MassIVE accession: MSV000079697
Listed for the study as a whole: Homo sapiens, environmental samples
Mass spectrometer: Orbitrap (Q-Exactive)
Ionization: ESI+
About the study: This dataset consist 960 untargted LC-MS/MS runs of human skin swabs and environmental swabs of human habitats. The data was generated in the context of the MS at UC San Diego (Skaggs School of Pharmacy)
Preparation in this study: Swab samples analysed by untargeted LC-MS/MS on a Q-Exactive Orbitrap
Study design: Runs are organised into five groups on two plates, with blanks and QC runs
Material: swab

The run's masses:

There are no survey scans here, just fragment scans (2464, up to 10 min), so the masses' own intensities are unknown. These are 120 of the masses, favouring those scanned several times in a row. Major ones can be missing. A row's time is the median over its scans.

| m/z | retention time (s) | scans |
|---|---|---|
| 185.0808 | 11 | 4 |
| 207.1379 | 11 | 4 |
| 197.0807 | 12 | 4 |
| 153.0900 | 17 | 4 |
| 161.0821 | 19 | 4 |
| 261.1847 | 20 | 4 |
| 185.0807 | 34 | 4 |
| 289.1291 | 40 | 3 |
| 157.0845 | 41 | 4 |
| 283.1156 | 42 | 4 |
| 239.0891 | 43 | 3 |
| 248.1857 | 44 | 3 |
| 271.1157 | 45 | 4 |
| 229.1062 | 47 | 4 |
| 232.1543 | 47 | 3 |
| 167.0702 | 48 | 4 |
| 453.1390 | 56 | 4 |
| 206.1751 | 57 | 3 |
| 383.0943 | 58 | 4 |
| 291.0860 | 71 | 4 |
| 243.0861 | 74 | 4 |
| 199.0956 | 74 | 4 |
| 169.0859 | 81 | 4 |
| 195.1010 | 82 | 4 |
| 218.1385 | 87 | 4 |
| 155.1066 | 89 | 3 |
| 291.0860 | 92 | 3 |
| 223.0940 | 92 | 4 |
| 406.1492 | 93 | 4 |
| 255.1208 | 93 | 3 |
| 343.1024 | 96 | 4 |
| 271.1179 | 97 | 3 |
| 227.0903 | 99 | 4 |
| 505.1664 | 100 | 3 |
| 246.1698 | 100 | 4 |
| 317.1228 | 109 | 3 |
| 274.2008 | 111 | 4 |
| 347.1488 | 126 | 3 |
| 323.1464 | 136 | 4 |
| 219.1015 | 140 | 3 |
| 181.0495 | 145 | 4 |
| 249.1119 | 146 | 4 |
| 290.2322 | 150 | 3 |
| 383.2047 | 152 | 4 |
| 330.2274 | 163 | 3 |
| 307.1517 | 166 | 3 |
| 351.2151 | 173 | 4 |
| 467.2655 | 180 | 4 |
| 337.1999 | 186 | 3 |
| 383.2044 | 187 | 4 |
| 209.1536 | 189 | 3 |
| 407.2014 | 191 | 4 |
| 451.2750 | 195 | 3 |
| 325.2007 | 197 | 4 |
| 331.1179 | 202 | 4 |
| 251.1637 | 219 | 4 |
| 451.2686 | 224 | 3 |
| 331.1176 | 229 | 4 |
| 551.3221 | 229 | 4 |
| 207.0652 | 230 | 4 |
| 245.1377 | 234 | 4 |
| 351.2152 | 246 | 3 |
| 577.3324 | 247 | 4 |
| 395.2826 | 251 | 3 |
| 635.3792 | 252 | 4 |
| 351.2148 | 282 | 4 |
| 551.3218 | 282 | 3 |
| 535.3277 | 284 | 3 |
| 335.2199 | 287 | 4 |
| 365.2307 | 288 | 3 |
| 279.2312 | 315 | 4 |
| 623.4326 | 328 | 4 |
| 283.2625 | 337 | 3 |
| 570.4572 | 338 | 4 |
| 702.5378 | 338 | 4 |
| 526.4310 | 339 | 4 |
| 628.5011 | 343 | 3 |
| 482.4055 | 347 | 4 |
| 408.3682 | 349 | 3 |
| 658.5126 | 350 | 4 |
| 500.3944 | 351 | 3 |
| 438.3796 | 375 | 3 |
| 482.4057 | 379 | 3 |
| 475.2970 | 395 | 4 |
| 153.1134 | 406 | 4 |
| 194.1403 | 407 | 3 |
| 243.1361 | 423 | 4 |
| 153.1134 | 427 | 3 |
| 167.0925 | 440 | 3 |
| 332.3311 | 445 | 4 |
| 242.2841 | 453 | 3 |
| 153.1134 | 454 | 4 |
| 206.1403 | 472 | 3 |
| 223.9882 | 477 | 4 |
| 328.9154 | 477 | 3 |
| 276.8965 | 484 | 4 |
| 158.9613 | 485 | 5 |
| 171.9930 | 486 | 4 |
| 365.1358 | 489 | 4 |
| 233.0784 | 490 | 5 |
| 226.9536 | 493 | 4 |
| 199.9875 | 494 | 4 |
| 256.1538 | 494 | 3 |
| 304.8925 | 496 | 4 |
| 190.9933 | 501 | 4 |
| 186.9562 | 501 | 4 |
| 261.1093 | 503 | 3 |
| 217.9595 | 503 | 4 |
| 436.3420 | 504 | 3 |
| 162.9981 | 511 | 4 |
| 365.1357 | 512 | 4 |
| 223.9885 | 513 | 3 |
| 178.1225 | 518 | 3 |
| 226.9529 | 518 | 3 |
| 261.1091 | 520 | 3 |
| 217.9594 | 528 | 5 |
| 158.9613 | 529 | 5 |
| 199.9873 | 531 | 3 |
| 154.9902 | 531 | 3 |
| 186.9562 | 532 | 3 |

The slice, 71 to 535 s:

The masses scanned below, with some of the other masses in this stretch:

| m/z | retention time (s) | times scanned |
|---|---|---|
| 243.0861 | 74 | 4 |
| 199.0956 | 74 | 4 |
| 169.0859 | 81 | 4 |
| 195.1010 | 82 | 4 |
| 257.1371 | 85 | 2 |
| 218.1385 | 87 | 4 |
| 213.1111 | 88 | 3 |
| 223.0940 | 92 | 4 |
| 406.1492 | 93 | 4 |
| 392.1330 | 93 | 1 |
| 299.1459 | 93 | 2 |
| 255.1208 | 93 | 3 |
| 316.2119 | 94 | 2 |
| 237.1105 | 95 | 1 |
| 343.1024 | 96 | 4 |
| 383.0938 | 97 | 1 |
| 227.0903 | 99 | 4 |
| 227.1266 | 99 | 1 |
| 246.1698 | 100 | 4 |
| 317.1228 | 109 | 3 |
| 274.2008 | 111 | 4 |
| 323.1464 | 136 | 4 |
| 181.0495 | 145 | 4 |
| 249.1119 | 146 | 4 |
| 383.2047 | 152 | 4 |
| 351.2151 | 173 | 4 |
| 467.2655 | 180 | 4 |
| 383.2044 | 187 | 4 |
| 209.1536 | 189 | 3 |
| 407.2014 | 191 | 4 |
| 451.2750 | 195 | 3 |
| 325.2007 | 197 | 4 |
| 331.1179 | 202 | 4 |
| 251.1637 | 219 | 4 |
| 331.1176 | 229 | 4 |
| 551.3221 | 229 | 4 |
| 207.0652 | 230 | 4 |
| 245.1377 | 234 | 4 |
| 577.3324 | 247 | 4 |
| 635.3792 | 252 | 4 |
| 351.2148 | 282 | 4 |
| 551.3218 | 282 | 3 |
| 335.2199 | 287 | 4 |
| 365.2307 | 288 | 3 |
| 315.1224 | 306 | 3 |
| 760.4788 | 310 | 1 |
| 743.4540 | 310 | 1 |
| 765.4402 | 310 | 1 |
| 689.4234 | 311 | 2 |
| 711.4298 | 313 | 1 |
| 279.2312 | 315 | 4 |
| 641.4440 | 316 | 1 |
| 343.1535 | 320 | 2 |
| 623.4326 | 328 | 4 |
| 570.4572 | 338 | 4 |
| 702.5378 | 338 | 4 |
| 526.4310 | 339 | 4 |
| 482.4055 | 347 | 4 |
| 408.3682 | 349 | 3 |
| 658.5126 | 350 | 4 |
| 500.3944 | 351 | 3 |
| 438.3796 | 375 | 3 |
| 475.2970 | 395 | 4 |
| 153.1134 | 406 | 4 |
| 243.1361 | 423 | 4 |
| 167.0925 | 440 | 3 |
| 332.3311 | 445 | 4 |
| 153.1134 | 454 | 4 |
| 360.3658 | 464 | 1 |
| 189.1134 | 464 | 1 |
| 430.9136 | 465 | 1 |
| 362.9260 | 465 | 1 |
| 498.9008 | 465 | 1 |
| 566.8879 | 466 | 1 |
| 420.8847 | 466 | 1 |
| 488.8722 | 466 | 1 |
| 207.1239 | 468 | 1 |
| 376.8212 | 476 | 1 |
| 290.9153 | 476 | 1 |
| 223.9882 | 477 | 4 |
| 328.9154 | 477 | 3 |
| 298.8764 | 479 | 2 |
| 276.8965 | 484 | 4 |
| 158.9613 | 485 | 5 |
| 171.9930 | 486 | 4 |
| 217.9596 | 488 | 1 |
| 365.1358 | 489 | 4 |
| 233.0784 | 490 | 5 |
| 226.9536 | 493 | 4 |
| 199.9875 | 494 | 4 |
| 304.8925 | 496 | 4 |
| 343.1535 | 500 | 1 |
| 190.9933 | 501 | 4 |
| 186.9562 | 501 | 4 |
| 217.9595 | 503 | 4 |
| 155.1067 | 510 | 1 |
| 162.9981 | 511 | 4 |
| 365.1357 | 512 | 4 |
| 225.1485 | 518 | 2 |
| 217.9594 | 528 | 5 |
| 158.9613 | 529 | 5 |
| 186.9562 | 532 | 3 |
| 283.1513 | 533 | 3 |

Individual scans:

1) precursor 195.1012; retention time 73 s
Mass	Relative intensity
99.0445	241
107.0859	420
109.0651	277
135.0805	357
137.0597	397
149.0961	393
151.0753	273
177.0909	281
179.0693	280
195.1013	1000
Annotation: Assigned ions: 177.0909 C11H13O2+, 151.0753 C9H11O2+, 137.0597 C8H9O2+, 109.0651 C7H9O+, 107.0859 C8H11+, 99.0445 C5H7O2+. The ion is C11H15O3+.

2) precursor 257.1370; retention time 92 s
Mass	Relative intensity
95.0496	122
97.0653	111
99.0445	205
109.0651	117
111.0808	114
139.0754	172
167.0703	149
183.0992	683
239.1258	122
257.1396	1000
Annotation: Neutral losses: H2O to 239.1258. The ion is C13H21O5+. This ion alone may not settle the call.

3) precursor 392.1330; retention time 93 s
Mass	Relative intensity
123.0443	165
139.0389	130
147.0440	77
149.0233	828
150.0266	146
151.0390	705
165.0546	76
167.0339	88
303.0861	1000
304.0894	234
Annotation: Peaks explained: 303.0861 C16H15O6+, 151.0390 C8H7O3+, 149.0233 C8H5O3+. C19H22NO8+; most likely C19H18O8 as [M+NH4]+. No structure assigned.

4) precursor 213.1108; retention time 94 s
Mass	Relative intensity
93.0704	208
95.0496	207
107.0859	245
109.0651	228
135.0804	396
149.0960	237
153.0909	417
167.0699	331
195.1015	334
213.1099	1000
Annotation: Neutral losses: H2O to 195.1015, C2H6O to 167.0699. Fragments with one fitting formula: 109.0651 C7H9O+, 107.0859 C8H11+, 95.0496 C6H7O+, 93.0704 C7H9+.

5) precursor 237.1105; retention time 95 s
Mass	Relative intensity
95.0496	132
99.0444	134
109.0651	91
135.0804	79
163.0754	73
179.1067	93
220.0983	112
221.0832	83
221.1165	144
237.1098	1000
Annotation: Tentative composition C11H18NaO4+. This scan alone may not settle the call.

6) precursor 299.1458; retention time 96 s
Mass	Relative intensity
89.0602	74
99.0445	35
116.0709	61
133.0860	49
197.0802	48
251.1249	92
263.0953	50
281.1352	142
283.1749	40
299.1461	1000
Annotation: Neutral losses: H2O to 281.1352. Fragments with one fitting formula: 116.0709 C5H10NO2+, 99.0445 C5H7O2+, 89.0602 C4H9O2+. Ranked ion formulas (unconfirmed): C10H23N2O8+, score 0.09.

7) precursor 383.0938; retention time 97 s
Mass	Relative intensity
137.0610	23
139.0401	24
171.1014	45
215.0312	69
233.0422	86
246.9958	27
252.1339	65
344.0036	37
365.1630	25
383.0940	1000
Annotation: Tentative composition C15H20NaO10+. This scan alone may not settle the call.

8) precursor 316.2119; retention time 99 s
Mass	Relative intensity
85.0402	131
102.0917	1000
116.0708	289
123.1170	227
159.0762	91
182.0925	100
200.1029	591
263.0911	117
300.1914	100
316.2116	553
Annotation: Fragment formulas: 123.1170 C9H15+, 116.0708 C5H10NO2+, 102.0917 C5H12NO+. C16H30NO5+; most likely C16H29NO5 as [M+H]+. No structure assigned.
Possible structures for C16H29NO5 [M+H]+ (probability):
COC(=O)CCC(=O)OCCN1C(C)(C)CC(O)CC1(C)C (0.13)
none of these (0.87)

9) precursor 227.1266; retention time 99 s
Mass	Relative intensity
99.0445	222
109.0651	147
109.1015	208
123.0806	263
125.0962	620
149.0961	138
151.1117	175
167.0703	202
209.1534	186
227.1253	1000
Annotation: Ranked ion formulas (unconfirmed): C12H19O4+, score 0.84. Assuming C12H19O4+: assigned ions: 109.1015 C8H13+, 99.0445 C5H7O2+.

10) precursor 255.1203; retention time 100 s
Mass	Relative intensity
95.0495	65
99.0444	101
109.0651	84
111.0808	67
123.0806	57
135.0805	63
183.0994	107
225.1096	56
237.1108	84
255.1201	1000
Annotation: Neutral losses: H2O to 237.1108, CH2O to 225.1096. Tentative composition C11H20NaO5+. This ion alone may not settle the call.

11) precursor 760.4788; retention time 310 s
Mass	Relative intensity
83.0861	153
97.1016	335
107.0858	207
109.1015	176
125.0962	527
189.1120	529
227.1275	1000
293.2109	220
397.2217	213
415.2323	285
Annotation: Tentative composition C39H70NO13+. This scan alone may not settle the call.

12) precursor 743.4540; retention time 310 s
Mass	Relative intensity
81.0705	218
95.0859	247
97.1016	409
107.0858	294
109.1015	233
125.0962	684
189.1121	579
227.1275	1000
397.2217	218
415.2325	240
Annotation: Tentative composition C39H67O13+. This ion alone may not settle the call.

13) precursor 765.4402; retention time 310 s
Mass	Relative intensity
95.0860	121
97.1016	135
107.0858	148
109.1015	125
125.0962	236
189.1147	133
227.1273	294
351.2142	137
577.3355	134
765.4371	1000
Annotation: C39H66NaO13+; most likely C39H66O13 as [M+Na]+. No structure assigned. This scan alone may not settle the call.

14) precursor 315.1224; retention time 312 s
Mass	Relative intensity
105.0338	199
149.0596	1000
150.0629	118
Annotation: Assigned product ions: 149.0596 C9H9O2+, 105.0338 C7H5O+. Likely Diethylene glycol dibenzoate, O=C(OCCOCCOC(=O)c1ccccc1)c1ccccc1 or a close isomer (C18H18O5, [M+H]+).
Possible structures for C18H18O5 [M+H]+ (probability):
Diethylene glycol dibenzoate, O=C(OCCOCCOC(=O)c1ccccc1)c1ccccc1 (0.42)
none of these (0.58)

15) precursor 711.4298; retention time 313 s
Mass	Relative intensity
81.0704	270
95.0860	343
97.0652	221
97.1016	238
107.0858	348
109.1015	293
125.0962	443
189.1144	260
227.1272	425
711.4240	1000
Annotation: Fragments with one fitting formula: 109.1015 C8H13+, 107.0858 C8H11+, 97.1016 C7H13+, 95.0860 C7H11+, 81.0704 C6H9+. Ranked ion formulas (unconfirmed): C38H63O12+, score 0.49.

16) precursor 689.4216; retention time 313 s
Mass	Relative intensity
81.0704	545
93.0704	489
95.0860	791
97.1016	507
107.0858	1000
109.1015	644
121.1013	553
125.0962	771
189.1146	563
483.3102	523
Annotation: Tentative composition C34H61N2O12+. This ion alone may not settle the call.

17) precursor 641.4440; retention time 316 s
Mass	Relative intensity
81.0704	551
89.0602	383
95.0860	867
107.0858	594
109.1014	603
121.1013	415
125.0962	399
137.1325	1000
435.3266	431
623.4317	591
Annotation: [M+H]+ of C32H64O12; a weak lead is CCCCCCCCCCCC(=O)OCCOCCOCCOCCOCCOCCOCCOCCOCCOCCO or something close to it. This scan alone may not settle the call.

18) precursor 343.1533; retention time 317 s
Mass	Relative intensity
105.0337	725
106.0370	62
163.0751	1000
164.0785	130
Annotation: Assigned ions: 163.0751 C10H11O2+, 105.0337 C7H5O+. Tentatively Di(propylene glycol) dibenzoate, CC(COCC(C)OC(=O)c1ccccc1)OC(=O)c1ccccc1 (C20H22O5, [M+H]+).
Possible structures for C20H22O5 [M+H]+ (probability):
Di(propylene glycol) dibenzoate, CC(COCC(C)OC(=O)c1ccccc1)OC(=O)c1ccccc1 (0.61)
2-(2-benzoyloxypropoxy)propyl benzoate, CC(COC(=O)c1ccccc1)OCC(C)OC(=O)c1ccccc1 (0.11)
3-(3-benzoyloxypropoxy)propyl benzoate, O=C(OCCCOCCCOC(=O)c1ccccc1)c1ccccc1 (0.10)
2-(1-benzoyloxypropan-2-yloxy)propyl benzoate, CC(COC(=O)c1ccccc1)OC(C)COC(=O)c1ccccc1 (0.09)
none of these (0.09)

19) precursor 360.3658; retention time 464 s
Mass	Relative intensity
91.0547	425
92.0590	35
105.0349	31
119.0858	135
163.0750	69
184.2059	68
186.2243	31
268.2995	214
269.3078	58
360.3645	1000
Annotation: Fragments with one fitting formula: 119.0858 C9H11+, 91.0547 C7H7+.

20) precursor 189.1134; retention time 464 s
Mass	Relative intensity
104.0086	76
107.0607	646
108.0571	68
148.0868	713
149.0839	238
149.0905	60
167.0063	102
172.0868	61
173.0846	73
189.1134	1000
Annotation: Fragments: 172.0868 C10H10N3+, 148.0868 C8H10N3+, 107.0607 C6H7N2+. Tentative composition C10H13N4+.

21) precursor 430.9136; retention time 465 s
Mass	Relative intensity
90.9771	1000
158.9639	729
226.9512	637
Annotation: Reads as salt cluster ion.

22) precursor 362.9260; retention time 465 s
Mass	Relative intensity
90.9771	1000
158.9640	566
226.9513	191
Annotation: Reads as salt cluster ion.

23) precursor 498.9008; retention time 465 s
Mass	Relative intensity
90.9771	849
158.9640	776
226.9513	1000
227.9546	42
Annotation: Reads as salt cluster ion.

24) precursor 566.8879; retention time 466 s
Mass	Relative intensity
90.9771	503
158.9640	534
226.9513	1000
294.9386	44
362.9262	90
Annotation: Reads as salt cluster ion.

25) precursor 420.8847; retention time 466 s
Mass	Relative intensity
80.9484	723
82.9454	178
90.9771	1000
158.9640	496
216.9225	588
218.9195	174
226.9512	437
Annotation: Reads as inorganic or metal-containing ion.

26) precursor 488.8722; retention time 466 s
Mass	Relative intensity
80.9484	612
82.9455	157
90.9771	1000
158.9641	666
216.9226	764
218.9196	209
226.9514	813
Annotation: Reads as inorganic or metal-containing ion.

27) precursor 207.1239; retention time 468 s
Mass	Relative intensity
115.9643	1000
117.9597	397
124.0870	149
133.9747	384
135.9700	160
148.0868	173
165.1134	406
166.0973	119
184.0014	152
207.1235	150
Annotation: Neutral losses: C2H2O to 165.1134. The ion is C10H15N4O+. This scan alone may not settle the call. Some main peaks are unassigned, so the spectrum may be mixed.

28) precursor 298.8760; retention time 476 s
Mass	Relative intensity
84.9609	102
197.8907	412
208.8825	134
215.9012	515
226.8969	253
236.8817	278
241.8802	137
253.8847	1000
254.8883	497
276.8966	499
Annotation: Reads as inorganic or metal-containing ion.

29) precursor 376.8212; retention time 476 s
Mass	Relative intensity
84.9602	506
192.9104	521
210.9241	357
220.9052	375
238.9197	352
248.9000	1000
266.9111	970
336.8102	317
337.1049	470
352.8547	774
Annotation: Reads as inorganic or metal-containing ion.

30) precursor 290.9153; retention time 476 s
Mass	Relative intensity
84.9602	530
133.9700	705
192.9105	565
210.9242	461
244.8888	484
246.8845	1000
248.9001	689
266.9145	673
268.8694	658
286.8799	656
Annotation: Reads as inorganic or metal-containing ion.

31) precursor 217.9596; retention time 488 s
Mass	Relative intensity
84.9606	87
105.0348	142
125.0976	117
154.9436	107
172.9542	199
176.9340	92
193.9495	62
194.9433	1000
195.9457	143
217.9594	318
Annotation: Reads as inorganic or metal-containing ion.

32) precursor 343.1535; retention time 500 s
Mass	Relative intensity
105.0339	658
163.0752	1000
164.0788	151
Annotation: Fragment formulas: 163.0752 C10H11O2+, 105.0339 C7H5O+. Tentatively Di(propylene glycol) dibenzoate, CC(COCC(C)OC(=O)c1ccccc1)OC(=O)c1ccccc1 (C20H22O5, [M+H]+).
Possible structures for C20H22O5 [M+H]+ (probability):
Di(propylene glycol) dibenzoate, CC(COCC(C)OC(=O)c1ccccc1)OC(=O)c1ccccc1 (0.61)
2-(2-benzoyloxypropoxy)propyl benzoate, CC(COC(=O)c1ccccc1)OCC(C)OC(=O)c1ccccc1 (0.11)
3-(3-benzoyloxypropoxy)propyl benzoate, O=C(OCCCOCCCOC(=O)c1ccccc1)c1ccccc1 (0.10)
2-(1-benzoyloxypropan-2-yloxy)propyl benzoate, CC(COC(=O)c1ccccc1)OC(C)COC(=O)c1ccccc1 (0.09)
none of these (0.09)

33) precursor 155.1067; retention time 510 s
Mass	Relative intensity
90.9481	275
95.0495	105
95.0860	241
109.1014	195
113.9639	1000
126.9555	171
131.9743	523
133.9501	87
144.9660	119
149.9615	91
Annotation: Neutral losses: CH2O2 to 109.1014, C2H4O2 to 95.0860. Peaks explained: 109.1014 C8H13+, 95.0860 C7H11+, 95.0495 C6H7O+. Tentative composition C9H15O2+. Some main peaks are unassigned, so the spectrum may be mixed.

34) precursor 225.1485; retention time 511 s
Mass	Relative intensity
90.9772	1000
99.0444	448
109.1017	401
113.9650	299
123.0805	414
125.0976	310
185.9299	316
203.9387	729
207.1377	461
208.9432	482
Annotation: Neutral losses: H2O to 207.1377. Tentative composition C13H21O3+. The call may need more than this one scan.

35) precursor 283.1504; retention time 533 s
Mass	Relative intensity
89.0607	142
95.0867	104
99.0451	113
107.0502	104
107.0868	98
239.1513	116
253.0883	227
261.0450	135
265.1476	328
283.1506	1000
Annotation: Tentative composition C13H24NaO5+. The call may need more than this one scan.

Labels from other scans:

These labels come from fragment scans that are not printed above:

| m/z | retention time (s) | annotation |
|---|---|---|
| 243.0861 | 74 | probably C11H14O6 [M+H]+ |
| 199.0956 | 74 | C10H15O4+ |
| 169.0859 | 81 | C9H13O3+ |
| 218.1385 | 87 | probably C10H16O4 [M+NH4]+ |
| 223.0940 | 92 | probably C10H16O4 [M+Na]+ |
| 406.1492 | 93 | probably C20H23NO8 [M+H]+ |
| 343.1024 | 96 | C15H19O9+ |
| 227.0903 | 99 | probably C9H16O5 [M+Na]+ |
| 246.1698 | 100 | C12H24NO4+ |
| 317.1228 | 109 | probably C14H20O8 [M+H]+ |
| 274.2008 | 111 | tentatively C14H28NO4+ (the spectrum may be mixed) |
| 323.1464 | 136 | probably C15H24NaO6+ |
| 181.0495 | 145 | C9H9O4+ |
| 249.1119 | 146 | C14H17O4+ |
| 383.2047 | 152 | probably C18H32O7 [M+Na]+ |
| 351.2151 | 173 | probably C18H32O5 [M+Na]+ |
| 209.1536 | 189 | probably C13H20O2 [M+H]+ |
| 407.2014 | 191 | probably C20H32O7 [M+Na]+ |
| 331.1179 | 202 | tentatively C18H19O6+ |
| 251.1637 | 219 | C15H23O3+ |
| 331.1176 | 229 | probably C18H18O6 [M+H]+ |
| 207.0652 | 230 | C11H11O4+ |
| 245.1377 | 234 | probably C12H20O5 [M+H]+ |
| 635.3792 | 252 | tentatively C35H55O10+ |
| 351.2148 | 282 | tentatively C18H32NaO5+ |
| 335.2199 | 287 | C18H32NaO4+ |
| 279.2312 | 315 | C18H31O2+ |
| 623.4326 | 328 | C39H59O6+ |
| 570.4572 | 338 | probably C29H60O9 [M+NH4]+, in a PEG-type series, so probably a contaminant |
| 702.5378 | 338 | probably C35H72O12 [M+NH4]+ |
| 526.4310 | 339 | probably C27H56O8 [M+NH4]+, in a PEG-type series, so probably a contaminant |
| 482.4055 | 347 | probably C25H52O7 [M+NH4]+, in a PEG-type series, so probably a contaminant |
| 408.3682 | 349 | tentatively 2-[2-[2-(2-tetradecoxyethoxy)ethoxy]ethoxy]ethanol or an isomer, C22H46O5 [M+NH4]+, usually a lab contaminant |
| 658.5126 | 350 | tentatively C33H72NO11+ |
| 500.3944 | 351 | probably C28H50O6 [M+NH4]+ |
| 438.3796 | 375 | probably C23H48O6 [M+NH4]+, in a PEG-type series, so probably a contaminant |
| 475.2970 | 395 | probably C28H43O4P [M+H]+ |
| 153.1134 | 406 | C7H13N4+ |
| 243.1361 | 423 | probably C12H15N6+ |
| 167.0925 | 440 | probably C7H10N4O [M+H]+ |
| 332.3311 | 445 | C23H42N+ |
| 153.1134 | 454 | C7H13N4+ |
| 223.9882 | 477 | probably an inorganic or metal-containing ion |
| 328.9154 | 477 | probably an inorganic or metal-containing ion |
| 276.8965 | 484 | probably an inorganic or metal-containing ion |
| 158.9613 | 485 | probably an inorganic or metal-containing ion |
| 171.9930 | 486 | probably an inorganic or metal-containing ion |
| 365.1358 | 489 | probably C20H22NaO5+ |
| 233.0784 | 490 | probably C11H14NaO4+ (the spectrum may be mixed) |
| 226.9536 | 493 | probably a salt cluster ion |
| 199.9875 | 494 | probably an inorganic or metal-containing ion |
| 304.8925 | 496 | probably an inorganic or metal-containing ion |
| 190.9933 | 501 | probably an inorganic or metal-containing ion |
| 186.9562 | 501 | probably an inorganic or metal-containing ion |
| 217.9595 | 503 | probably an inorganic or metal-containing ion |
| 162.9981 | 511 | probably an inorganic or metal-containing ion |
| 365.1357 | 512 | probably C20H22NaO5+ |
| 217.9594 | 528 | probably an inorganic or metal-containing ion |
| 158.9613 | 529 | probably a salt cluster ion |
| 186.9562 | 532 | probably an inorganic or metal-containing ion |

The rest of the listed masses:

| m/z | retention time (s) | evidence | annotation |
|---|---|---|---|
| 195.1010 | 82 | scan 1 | C11H15O3+ |
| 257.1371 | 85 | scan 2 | probably C13H21O5+ |
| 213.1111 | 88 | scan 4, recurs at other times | unassigned (perhaps background, or a peak's tail) |
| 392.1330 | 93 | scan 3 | probably C19H18O8 [M+NH4]+ |
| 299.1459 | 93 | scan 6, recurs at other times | unassigned (perhaps background, or a peak's tail) |
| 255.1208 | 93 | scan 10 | tentatively C11H20NaO5+ |
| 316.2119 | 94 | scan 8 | probably C16H29NO5 [M+H]+ |
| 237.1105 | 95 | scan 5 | tentatively C11H18NaO4+ |
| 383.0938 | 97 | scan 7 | tentatively C15H20NaO10+ |
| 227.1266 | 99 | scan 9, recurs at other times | unassigned (perhaps background, or a peak's tail) |
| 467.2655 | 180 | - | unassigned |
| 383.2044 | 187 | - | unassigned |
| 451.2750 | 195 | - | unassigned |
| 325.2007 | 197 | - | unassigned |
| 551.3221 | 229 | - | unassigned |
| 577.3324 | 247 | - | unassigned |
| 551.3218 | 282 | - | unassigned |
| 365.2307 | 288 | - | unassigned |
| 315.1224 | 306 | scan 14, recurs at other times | likely Diethylene glycol dibenzoate or an isomer, C18H18O5 [M+H]+, usually a lab contaminant (perhaps background, or a peak's tail) |
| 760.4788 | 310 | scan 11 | tentatively C39H70NO13+ |
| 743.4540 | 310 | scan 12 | tentatively C39H67O13+ |
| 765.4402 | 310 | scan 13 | probably C39H66O13 [M+Na]+ |
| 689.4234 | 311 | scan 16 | tentatively C34H61N2O12+ |
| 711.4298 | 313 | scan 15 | unassigned |
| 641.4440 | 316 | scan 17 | tentatively CCCCCCCCCCCC(=O)OCCOCCOCCOCCOCCOCCOCCOCCOCCOCCO or an isomer, C32H64O12 [M+H]+, usually a lab contaminant |
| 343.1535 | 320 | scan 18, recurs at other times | tentatively Di(propylene glycol) dibenzoate, C20H22O5 [M+H]+, usually a lab contaminant (perhaps background, or a peak's tail) |
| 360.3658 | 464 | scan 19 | unassigned |
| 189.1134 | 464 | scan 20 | tentatively C10H13N4+ |
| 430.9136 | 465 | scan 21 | probably a salt cluster ion |
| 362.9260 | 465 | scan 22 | probably a salt cluster ion |
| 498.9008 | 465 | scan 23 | probably a salt cluster ion |
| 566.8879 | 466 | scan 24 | probably a salt cluster ion |
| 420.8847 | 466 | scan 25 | probably an inorganic or metal-containing ion |
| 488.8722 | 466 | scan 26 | probably an inorganic or metal-containing ion |
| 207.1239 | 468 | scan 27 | probably C10H15N4O+ (the spectrum may be mixed) |
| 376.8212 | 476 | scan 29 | probably an inorganic or metal-containing ion |
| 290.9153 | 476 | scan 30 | probably an inorganic or metal-containing ion |
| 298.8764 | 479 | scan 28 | probably an inorganic or metal-containing ion |
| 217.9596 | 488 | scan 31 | probably an inorganic or metal-containing ion |
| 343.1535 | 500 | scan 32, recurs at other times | tentatively Di(propylene glycol) dibenzoate, C20H22O5 [M+H]+, usually a lab contaminant (perhaps background, or a peak's tail) |
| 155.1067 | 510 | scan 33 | tentatively C9H15O2+ (the spectrum may be mixed) |
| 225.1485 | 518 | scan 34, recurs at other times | tentatively C13H21O3+ (perhaps background, or a peak's tail) |
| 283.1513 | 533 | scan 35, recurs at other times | tentatively C13H24NaO5+ (perhaps background, or a peak's tail) |